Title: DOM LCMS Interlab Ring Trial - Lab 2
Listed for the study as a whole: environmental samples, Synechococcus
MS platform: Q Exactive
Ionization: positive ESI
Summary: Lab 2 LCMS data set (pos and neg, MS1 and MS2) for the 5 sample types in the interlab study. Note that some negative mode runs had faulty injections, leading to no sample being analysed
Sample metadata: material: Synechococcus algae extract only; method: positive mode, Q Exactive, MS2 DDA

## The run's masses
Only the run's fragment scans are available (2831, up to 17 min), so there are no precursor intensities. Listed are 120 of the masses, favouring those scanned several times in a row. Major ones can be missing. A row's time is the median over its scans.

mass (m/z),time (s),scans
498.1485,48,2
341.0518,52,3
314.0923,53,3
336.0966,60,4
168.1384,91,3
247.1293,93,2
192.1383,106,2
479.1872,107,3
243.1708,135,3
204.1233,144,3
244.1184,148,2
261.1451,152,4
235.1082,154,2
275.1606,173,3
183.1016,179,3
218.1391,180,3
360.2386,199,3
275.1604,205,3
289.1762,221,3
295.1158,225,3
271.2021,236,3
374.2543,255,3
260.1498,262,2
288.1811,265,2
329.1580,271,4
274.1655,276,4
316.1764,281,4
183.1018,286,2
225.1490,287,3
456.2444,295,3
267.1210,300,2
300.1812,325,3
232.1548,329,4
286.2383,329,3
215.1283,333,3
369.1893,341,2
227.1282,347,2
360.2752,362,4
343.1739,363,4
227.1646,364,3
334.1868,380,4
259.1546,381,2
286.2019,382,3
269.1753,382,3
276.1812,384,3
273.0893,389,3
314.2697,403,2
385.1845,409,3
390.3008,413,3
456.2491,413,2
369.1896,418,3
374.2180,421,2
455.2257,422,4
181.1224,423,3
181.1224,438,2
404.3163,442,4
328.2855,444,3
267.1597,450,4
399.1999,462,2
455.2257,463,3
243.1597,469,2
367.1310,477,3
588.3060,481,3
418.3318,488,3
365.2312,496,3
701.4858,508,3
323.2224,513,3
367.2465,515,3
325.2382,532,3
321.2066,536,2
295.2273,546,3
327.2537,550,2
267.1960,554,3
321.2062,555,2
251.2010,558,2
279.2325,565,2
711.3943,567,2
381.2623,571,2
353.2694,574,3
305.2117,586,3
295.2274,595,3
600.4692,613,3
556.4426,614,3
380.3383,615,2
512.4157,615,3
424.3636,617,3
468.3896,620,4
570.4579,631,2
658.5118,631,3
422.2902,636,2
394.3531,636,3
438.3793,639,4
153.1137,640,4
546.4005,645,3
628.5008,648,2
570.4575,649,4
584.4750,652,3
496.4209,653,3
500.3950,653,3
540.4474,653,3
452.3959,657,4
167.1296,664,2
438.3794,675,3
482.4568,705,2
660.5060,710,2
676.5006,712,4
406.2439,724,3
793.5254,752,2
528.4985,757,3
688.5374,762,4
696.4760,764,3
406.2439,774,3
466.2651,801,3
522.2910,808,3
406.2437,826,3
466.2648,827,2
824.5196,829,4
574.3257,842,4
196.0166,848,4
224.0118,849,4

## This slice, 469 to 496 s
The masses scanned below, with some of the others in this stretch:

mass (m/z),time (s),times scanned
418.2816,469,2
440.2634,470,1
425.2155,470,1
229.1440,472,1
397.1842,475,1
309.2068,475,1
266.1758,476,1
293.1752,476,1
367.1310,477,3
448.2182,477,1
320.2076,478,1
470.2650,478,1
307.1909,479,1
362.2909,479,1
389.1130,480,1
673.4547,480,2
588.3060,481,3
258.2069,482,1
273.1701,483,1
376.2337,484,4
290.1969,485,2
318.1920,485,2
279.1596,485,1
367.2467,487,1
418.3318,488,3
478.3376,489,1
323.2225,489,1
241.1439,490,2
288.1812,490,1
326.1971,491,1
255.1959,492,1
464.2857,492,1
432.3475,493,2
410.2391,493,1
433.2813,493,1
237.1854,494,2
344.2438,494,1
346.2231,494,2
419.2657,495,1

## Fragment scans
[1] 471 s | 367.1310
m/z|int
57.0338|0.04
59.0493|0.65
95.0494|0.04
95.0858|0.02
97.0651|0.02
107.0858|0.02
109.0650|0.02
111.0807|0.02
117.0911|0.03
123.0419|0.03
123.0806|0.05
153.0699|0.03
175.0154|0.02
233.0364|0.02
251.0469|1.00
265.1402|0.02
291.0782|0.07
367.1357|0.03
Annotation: Ion C18H24O6P+, likely [M+H]+ of C18H23O6P; structure open. (p = 0.95). Likely class: Organic phosphoric acids and derivatives.
Assigned peaks: 57.0338 = C3H5O+; 59.0493 = C3H7O+; 95.0494 = C6H7O+; 251.0469 = C12H12O4P+; 291.0782 = C15H16O4P+ (loss of C3H8O2)

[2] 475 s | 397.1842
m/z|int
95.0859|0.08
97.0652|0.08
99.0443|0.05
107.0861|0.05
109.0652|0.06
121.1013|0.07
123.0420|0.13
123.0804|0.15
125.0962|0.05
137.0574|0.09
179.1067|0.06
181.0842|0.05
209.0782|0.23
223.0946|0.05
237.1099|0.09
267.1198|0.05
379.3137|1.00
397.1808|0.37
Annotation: Ion C18H30NaO8+, likely [M+Na]+ of C18H30O8; structure open.

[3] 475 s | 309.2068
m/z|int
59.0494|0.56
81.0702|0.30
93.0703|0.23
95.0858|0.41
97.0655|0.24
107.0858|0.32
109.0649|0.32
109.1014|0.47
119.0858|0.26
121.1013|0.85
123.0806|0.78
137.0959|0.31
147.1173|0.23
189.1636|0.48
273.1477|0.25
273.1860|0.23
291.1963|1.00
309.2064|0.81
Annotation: Ion formula C18H29O4+; adduct and structure open. (p = 0.99).
Assigned peaks: 59.0494 = C3H7O+; 81.0702 = C6H9+; 93.0703 = C7H9+; 95.0858 = C7H11+; 97.0655 = C6H9O+; 107.0858 = C8H11+; 109.0649 = C7H9O+; 109.1014 = C8H13+; 119.0858 = C9H11+; 147.1173 = C11H15+; 189.1636 = C14H21+; 273.1860 = C18H25O2+ (loss of 2 H2O); 291.1963 = C18H27O3+ (loss of H2O); 309.2064 = precursor

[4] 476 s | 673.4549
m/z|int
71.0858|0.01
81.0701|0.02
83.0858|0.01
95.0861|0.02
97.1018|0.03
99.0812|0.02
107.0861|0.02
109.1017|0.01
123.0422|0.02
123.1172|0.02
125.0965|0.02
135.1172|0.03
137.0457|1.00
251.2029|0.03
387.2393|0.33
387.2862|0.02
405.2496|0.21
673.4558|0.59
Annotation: Small ions: 137.0457 C5H5N4O+. Formula candidates: C37H61N4O7+ 0.19.

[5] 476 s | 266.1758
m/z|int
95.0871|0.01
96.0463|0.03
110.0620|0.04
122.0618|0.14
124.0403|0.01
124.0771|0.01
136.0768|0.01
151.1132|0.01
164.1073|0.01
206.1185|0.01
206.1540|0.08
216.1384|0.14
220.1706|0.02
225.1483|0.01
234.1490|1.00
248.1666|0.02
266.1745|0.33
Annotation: Ion formula C15H24NO3+; adduct and structure open. (p = 1.00).
Assigned peaks: 206.1540 = C13H20NO+ (loss of C2H4O2); 216.1384 = C14H18NO+; 234.1490 = C14H20NO2+ (loss of CH4O); 266.1745 = precursor

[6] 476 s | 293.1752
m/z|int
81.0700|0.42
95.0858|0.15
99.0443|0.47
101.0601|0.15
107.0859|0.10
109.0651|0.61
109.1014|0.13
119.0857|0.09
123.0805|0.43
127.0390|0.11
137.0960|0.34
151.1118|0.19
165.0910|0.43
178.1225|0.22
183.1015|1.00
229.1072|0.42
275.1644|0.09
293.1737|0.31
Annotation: Ion formula C17H25O4+; adduct and structure open. (p = 0.98).
Assigned peaks: 81.0700 = C6H9+; 95.0858 = C7H11+; 99.0443 = C5H7O2+; 101.0601 = C5H9O2+; 107.0859 = C8H11+; 109.0651 = C7H9O+; 109.1014 = C8H13+; 119.0857 = C9H11+; 127.0390 = C6H7O3+; 151.1118 = C10H15O+; 165.0910 = C10H13O2+; 183.1015 = C10H15O3+; 275.1644 = C17H23O3+ (loss of H2O); 293.1737 = precursor

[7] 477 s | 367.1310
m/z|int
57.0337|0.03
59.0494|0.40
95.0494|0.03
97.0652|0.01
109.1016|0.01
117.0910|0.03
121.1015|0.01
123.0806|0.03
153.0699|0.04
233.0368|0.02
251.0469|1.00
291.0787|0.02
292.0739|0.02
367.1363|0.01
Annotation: Ion C18H24O6P+, likely [M+H]+ of C18H23O6P; structure open. (p = 0.98). Likely class: Organic phosphoric acids and derivatives.
Assigned peaks: 59.0494 = C3H7O+; 251.0469 = C12H12O4P+

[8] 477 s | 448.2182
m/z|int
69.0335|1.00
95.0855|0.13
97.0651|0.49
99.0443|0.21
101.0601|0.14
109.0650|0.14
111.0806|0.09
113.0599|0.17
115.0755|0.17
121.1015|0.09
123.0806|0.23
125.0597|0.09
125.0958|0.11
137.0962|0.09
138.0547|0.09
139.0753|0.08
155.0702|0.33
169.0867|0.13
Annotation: Ion C20H34NO10+, likely [M+NH4]+ of C20H30O10; structure open. (p = 0.83).
Assigned peaks: 69.0335 = C4H5O+; 95.0855 = C7H11+; 97.0651 = C6H9O+; 99.0443 = C5H7O2+; 101.0601 = C5H9O2+; 109.0650 = C7H9O+; 111.0806 = C7H11O+; 113.0599 = C6H9O2+; 115.0755 = C6H11O2+; 125.0597 = C7H9O2+; 139.0753 = C8H11O2+; 155.0702 = C8H11O3+; 169.0867 = C9H13O3+

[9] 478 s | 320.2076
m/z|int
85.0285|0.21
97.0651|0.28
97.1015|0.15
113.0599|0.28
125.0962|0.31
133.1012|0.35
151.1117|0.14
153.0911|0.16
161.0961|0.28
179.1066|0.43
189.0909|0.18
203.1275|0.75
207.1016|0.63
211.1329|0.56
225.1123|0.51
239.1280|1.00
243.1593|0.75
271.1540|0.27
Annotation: Ion C15H30NO6+, likely [M+NH4]+ of C15H26O6; structure open. (p = 0.99).
Assigned peaks: 85.0285 = C4H5O2+; 97.0651 = C6H9O+; 97.1015 = C7H13+; 113.0599 = C6H9O2+; 133.1012 = C10H13+; 151.1117 = C10H15O+; 153.0911 = C9H13O2+; 161.0961 = C11H13O+; 189.0909 = C12H13O2+; 203.1275 = C10H19O4+; 207.1016 = C12H15O3+; 211.1329 = C12H19O3+; 225.1123 = C12H17O4+; 239.1280 = C13H19O4+; 243.1593 = C13H23O4+ (loss of C2H7NO2); 271.1540 = C14H23O5+

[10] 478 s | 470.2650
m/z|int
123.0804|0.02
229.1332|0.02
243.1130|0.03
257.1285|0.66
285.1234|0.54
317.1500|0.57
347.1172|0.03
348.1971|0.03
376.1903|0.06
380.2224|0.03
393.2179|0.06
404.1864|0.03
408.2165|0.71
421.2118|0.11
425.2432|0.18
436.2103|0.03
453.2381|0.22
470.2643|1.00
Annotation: Ion formula C26H36N3O5+; adduct and structure open. (p = 0.92).
Assigned peaks: 243.1130 = C14H15N2O2+; 257.1285 = C15H17N2O2+; 285.1234 = C16H17N2O3+; 317.1500 = C17H21N2O4+; 376.1903 = C24H26NO3+; 393.2179 = C24H29N2O3+ (loss of C2H7NO2); 408.2165 = C25H30NO4+ (loss of CH6N2O); 421.2118 = C25H29N2O4+; 425.2432 = C25H33N2O4+ (loss of CH3NO); 453.2381 = C26H33N2O5+ (loss of NH3); 470.2643 = precursor

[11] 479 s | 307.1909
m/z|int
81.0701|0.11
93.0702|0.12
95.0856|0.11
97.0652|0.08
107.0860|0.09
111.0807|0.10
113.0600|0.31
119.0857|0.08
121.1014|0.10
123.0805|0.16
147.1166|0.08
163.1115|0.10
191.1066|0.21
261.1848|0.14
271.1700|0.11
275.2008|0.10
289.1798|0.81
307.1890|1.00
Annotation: Ion formula C18H27O4+; adduct and structure open. (p = 1.00).
Assigned peaks: 81.0701 = C6H9+; 93.0702 = C7H9+; 95.0856 = C7H11+; 97.0652 = C6H9O+; 107.0860 = C8H11+; 111.0807 = C7H11O+; 113.0600 = C6H9O2+; 119.0857 = C9H11+; 147.1166 = C11H15+; 163.1115 = C11H15O+; 191.1066 = C12H15O2+; 261.1848 = C17H25O2+ (loss of CH2O2); 271.1700 = C18H23O2+ (loss of 2 H2O); 289.1798 = C18H25O3+ (loss of H2O); 307.1890 = precursor

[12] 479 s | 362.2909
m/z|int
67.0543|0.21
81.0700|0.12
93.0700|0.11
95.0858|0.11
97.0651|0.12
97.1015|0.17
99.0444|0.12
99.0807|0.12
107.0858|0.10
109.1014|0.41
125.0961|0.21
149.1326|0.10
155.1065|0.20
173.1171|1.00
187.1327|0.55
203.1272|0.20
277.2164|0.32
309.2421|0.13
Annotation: Probably FA 19:1;O3, C19H36O5, as [M+NH4]+. (p = 0.78).
Assigned peaks: 67.0543 = C5H7+; 81.0700 = C6H9+; 93.0700 = C7H9+; 95.0858 = C7H11+; 97.0651 = C6H9O+; 97.1015 = C7H13+; 99.0444 = C5H7O2+; 99.0807 = C6H11O+; 107.0858 = C8H11+; 109.1014 = C8H13+; 149.1326 = C11H17+; 155.1065 = C9H15O2+; 173.1171 = C9H17O3+; 187.1327 = C10H19O3+; 203.1272 = C10H19O4+; 277.2164 = C18H29O2+; 309.2421 = C19H33O3+ (loss of 2 H2O + NH3)

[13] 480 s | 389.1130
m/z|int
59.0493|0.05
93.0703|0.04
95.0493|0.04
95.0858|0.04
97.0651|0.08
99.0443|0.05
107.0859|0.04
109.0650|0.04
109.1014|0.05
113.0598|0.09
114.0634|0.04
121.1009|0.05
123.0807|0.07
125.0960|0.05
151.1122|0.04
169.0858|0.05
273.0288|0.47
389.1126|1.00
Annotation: Elutes with scan 1, and the two masses fit one molecule, C18H23O6P, as [M+H]+ there and [M+Na]+ here. The ion is then C18H23NaO6P+.
Assigned peaks: 59.0493 = C3H7O+; 93.0703 = C7H9+; 95.0493 = C6H7O+; 95.0858 = C7H11+; 97.0651 = C6H9O+; 99.0443 = C5H7O2+; 107.0859 = C8H11+; 109.0650 = C7H9O+; 109.1014 = C8H13+; 113.0598 = C6H9O2+; 151.1122 = C10H15O+; 169.0858 = C9H13O3+; 273.0288 = C12H11NaO4P+; 389.1126 = precursor

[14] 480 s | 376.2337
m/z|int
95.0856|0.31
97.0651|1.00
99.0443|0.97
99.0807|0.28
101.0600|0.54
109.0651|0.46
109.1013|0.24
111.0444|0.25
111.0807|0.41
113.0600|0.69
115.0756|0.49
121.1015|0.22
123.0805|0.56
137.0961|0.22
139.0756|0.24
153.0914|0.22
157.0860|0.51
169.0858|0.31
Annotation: Ion C18H34NO7+, likely [M+NH4]+ of C18H30O7; structure open. (p = 0.94).
Assigned peaks: 95.0856 = C7H11+; 97.0651 = C6H9O+; 99.0443 = C5H7O2+; 99.0807 = C6H11O+; 101.0600 = C5H9O2+; 109.0651 = C7H9O+; 109.1013 = C8H13+; 111.0444 = C6H7O2+; 111.0807 = C7H11O+; 113.0600 = C6H9O2+; 115.0756 = C6H11O2+; 139.0756 = C8H11O2+; 153.0914 = C9H13O2+; 157.0860 = C8H13O3+; 169.0858 = C9H13O3+

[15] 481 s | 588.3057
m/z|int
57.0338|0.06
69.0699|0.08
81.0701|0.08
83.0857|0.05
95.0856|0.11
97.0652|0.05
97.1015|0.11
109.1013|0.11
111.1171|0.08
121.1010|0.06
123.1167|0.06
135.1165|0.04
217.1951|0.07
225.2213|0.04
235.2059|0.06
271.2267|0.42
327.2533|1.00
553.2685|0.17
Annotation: Losses from the precursor: H2O + NH3 to 553.2685. Small ions: 123.1167 C9H15+, 111.1171 C8H15+, 109.1013 C8H13+, 97.1015 C7H13+, 95.0856 C7H11+, 83.0857 C6H11+, 81.0701 C6H9+, 69.0699 C5H9+, 57.0338 C3H5O+.

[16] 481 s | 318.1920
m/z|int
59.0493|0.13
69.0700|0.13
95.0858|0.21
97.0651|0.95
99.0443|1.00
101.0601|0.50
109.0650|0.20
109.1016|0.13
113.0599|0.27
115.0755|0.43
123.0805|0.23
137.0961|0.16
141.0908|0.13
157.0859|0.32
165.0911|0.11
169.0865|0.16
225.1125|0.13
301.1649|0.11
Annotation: Ion formula C15H28NO6+; adduct and structure open. (p = 0.98).
Assigned peaks: 59.0493 = C3H7O+; 69.0700 = C5H9+; 95.0858 = C7H11+; 97.0651 = C6H9O+; 99.0443 = C5H7O2+; 101.0601 = C5H9O2+; 109.0650 = C7H9O+; 109.1016 = C8H13+; 113.0599 = C6H9O2+; 115.0755 = C6H11O2+; 141.0908 = C8H13O2+; 157.0859 = C8H13O3+; 165.0911 = C10H13O2+; 169.0865 = C9H13O3+; 225.1125 = C12H17O4+; 301.1649 = C15H25O6+ (loss of NH3)

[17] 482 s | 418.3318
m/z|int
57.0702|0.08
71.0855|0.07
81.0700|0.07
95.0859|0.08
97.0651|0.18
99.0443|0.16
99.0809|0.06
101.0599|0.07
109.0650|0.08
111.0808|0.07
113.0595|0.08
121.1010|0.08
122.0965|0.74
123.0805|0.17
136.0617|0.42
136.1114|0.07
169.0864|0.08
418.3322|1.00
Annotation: Best ion formula, uncertain: C26H44NO3+. (p = 0.82).
Assigned peaks: 57.0702 = C4H9+; 71.0855 = C5H11+; 81.0700 = C6H9+; 95.0859 = C7H11+; 97.0651 = C6H9O+; 99.0443 = C5H7O2+; 99.0809 = C6H11O+; 101.0599 = C5H9O2+; 109.0650 = C7H9O+; 111.0808 = C7H11O+; 113.0595 = C6H9O2+; 122.0965 = C8H12N+; 136.1114 = C9H14N+; 169.0864 = C9H13O3+; 418.3322 = precursor

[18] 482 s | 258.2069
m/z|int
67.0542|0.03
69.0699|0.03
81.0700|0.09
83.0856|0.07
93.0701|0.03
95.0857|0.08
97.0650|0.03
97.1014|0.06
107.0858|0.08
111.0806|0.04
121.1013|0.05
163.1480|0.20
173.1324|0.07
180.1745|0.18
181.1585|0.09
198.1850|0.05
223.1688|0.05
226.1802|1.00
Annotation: Ion formula C14H28NO3+; adduct and structure open. (p = 1.00). Likely class: Fatty Acyls.
Assigned peaks: 81.0700 = C6H9+; 83.0856 = C6H11+; 95.0857 = C7H11+; 97.1014 = C7H13+; 107.0858 = C8H11+; 111.0806 = C7H11O+; 163.1480 = C12H19+; 173.1324 = C13H17+; 180.1745 = C12H22N+ (loss of C2H6O3); 181.1585 = C12H21O+ (loss of C2H7NO2); 198.1850 = C12H24NO+ (loss of C2H4O2); 223.1688 = C14H23O2+ (loss of H2O + NH3); 226.1802 = C13H24NO2+ (loss of CH4O)

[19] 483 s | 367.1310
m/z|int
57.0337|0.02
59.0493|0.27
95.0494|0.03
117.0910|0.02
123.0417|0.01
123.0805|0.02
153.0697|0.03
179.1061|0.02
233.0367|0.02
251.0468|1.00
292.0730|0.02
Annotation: Ion C18H24O6P+, likely [M+H]+ of C18H23O6P; structure open. (p = 0.98).
Assigned peaks: 59.0493 = C3H7O+; 251.0468 = C12H12O4P+

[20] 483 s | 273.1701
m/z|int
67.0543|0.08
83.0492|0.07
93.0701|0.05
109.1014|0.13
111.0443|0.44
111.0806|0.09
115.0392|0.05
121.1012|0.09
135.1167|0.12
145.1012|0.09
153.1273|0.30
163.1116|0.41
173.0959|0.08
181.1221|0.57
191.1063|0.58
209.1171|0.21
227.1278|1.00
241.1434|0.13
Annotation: Ion C14H25O5+, likely [M+H]+ of C14H24O5; structure open. (p = 1.00).
Assigned peaks: 67.0543 = C5H7+; 83.0492 = C5H7O+; 93.0701 = C7H9+; 109.1014 = C8H13+; 111.0443 = C6H7O2+; 111.0806 = C7H11O+; 115.0392 = C5H7O3+; 135.1167 = C10H15+; 145.1012 = C11H13+; 153.1273 = C10H17O+; 163.1116 = C11H15O+; 173.0959 = C12H13O+; 181.1221 = C11H17O2+ (loss of C3H8O3); 191.1063 = C12H15O2+; 209.1171 = C12H17O3+; 227.1278 = C12H19O4+ (loss of C2H6O); 241.1434 = C13H21O4+ (loss of CH4O)

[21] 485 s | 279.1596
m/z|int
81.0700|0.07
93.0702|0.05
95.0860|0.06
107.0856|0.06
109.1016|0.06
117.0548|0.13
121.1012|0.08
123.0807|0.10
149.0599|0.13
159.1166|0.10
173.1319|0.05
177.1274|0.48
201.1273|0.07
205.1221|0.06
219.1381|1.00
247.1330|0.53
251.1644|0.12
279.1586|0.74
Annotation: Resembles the [M+H]+ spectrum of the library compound (CC(C(=O)O)=C1CCC2(C)CCC(=O)C(C)C2C1=O, m/z 265.1434); the precursor differs by +CH2. (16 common, 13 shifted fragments) Ion C16H23O4+, neutral C16H22O4. The scaffold is a hypothesis.
Assigned peaks: 81.0700 = C6H9+; 93.0702 = C7H9+; 95.0860 = C7H11+; 107.0856 = C8H11+; 109.1016 = C8H13+; 159.1166 = C12H15+; 173.1319 = C13H17+; 177.1274 = C12H17O+; 201.1273 = C14H17O+ (loss of C2H6O3); 205.1221 = C13H17O2+ (loss of C3H6O2); 219.1381 = C14H19O2+ (loss of C2H4O2); 247.1330 = C15H19O3+ (loss of CH4O); 251.1644 = C15H23O3+ (loss of CO); 279.1586 = precursor

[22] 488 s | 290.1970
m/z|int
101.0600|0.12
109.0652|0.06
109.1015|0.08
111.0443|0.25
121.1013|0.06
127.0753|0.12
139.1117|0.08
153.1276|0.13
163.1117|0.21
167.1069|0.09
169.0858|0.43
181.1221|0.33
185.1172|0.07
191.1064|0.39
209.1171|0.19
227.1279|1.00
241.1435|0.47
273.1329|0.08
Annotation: Elutes with scan 20, and the two masses fit one molecule, C14H24O5, as [M+H]+ there and [M+NH4]+ here. The ion is then C14H28NO5+.
Assigned peaks: 101.0600 = C5H9O2+; 109.0652 = C7H9O+; 109.1015 = C8H13+; 111.0443 = C6H7O2+; 127.0753 = C7H11O2+; 139.1117 = C9H15O+; 153.1276 = C10H17O+; 163.1117 = C11H15O+; 181.1221 = C11H17O2+; 185.1172 = C10H17O3+; 191.1064 = C12H15O2+; 209.1171 = C12H17O3+; 227.1279 = C12H19O4+; 241.1435 = C13H21O4+

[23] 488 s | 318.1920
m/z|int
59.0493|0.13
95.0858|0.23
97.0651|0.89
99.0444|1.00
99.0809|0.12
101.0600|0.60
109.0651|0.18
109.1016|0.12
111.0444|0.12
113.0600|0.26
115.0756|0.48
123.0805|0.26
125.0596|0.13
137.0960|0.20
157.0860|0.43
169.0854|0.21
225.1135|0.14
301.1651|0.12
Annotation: Ion formula C15H28NO6+; adduct and structure open. (p = 0.98).
Assigned peaks: 59.0493 = C3H7O+; 95.0858 = C7H11+; 97.0651 = C6H9O+; 99.0444 = C5H7O2+; 99.0809 = C6H11O+; 101.0600 = C5H9O2+; 109.0651 = C7H9O+; 109.1016 = C8H13+; 111.0444 = C6H7O2+; 113.0600 = C6H9O2+; 115.0756 = C6H11O2+; 125.0596 = C7H9O2+; 157.0860 = C8H13O3+; 169.0854 = C9H13O3+; 301.1651 = C15H25O6+ (loss of NH3)

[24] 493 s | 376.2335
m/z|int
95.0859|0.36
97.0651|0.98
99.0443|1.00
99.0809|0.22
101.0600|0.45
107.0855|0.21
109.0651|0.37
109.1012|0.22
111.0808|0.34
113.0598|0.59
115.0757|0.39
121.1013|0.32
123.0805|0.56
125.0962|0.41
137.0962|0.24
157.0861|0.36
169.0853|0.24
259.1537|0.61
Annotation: Ion C18H34NO7+, likely [M+NH4]+ of C18H30O7; structure open. (p = 0.93).
Assigned peaks: 95.0859 = C7H11+; 97.0651 = C6H9O+; 99.0443 = C5H7O2+; 99.0809 = C6H11O+; 101.0600 = C5H9O2+; 107.0855 = C8H11+; 109.0651 = C7H9O+; 109.1012 = C8H13+; 111.0808 = C7H11O+; 113.0598 = C6H9O2+; 115.0757 = C6H11O2+; 157.0861 = C8H13O3+; 169.0853 = C9H13O3+; 259.1537 = C13H23O5+

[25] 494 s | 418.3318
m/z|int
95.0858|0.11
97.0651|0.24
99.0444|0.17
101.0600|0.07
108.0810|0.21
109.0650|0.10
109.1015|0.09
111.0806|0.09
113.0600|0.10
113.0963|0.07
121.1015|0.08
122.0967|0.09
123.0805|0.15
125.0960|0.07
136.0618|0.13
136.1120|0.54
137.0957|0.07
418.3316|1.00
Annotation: Level 4: C26H44NO3+.
Assigned peaks: 95.0858 = C7H11+; 97.0651 = C6H9O+; 99.0444 = C5H7O2+; 101.0600 = C5H9O2+; 108.0810 = C7H10N+; 109.0650 = C7H9O+; 109.1015 = C8H13+; 111.0806 = C7H11O+; 113.0600 = C6H9O2+; 113.0963 = C7H13O+; 122.0967 = C8H12N+; 136.1120 = C9H14N+; 418.3316 = precursor

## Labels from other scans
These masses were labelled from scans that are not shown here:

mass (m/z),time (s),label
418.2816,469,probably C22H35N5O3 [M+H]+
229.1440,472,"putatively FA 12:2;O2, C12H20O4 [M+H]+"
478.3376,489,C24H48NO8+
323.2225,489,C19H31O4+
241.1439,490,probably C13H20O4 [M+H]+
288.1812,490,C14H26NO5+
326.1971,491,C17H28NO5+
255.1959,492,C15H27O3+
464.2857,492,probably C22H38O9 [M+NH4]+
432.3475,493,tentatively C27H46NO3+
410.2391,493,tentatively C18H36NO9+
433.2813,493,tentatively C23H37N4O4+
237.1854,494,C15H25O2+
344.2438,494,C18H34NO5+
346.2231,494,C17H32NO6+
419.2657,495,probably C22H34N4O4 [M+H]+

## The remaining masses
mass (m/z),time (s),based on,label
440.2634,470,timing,probably [M+Na]+ of the molecule that gives 418.2816 (C22H35N5O3)
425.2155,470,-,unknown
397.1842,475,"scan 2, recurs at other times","probably C18H30O8 [M+Na]+ (perhaps background, or a peak's tail)"
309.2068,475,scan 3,C18H29O4+
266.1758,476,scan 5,C15H24NO3+
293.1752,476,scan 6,C17H25O4+
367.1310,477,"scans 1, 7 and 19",probably C18H23O6P [M+H]+
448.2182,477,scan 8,probably C20H30O10 [M+NH4]+
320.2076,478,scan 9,probably C15H26O6 [M+NH4]+
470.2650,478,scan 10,C26H36N3O5+
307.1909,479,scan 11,C18H27O4+
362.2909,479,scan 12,"likely FA 19:1;O3, C19H36O5 [M+NH4]+"
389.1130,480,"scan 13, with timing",probably [M+Na]+ of the molecule that gives 367.1310 (C18H23O6P)
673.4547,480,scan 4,unknown
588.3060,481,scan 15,unknown
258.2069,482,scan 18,C14H28NO3+
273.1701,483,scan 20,probably C14H24O5 [M+H]+
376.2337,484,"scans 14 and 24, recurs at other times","probably C18H30O7 [M+NH4]+ (perhaps background, or a peak's tail)"
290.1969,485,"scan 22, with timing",probably [M+NH4]+ of the molecule that gives 273.1701 (C14H24O5)
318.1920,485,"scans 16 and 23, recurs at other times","C15H28NO6+ (perhaps background, or a peak's tail)"
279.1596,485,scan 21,probably C16H22O4 [M+H]+
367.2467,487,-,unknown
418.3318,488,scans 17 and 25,tentatively C26H44NO3+

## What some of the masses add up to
- At 469 s, 2 masses probably come from one molecule, C22H35N5O3: 418.2816 [M+H]+ and 440.2634 [M+Na]+.
- At 477 s, 2 masses probably come from one molecule, C18H23O6P: 367.1310 [M+H]+ and 389.1130 [M+Na]+.
- At 483 s, 2 masses probably come from one molecule, C14H24O5: 273.1701 [M+H]+ and 290.1969 [M+NH4]+.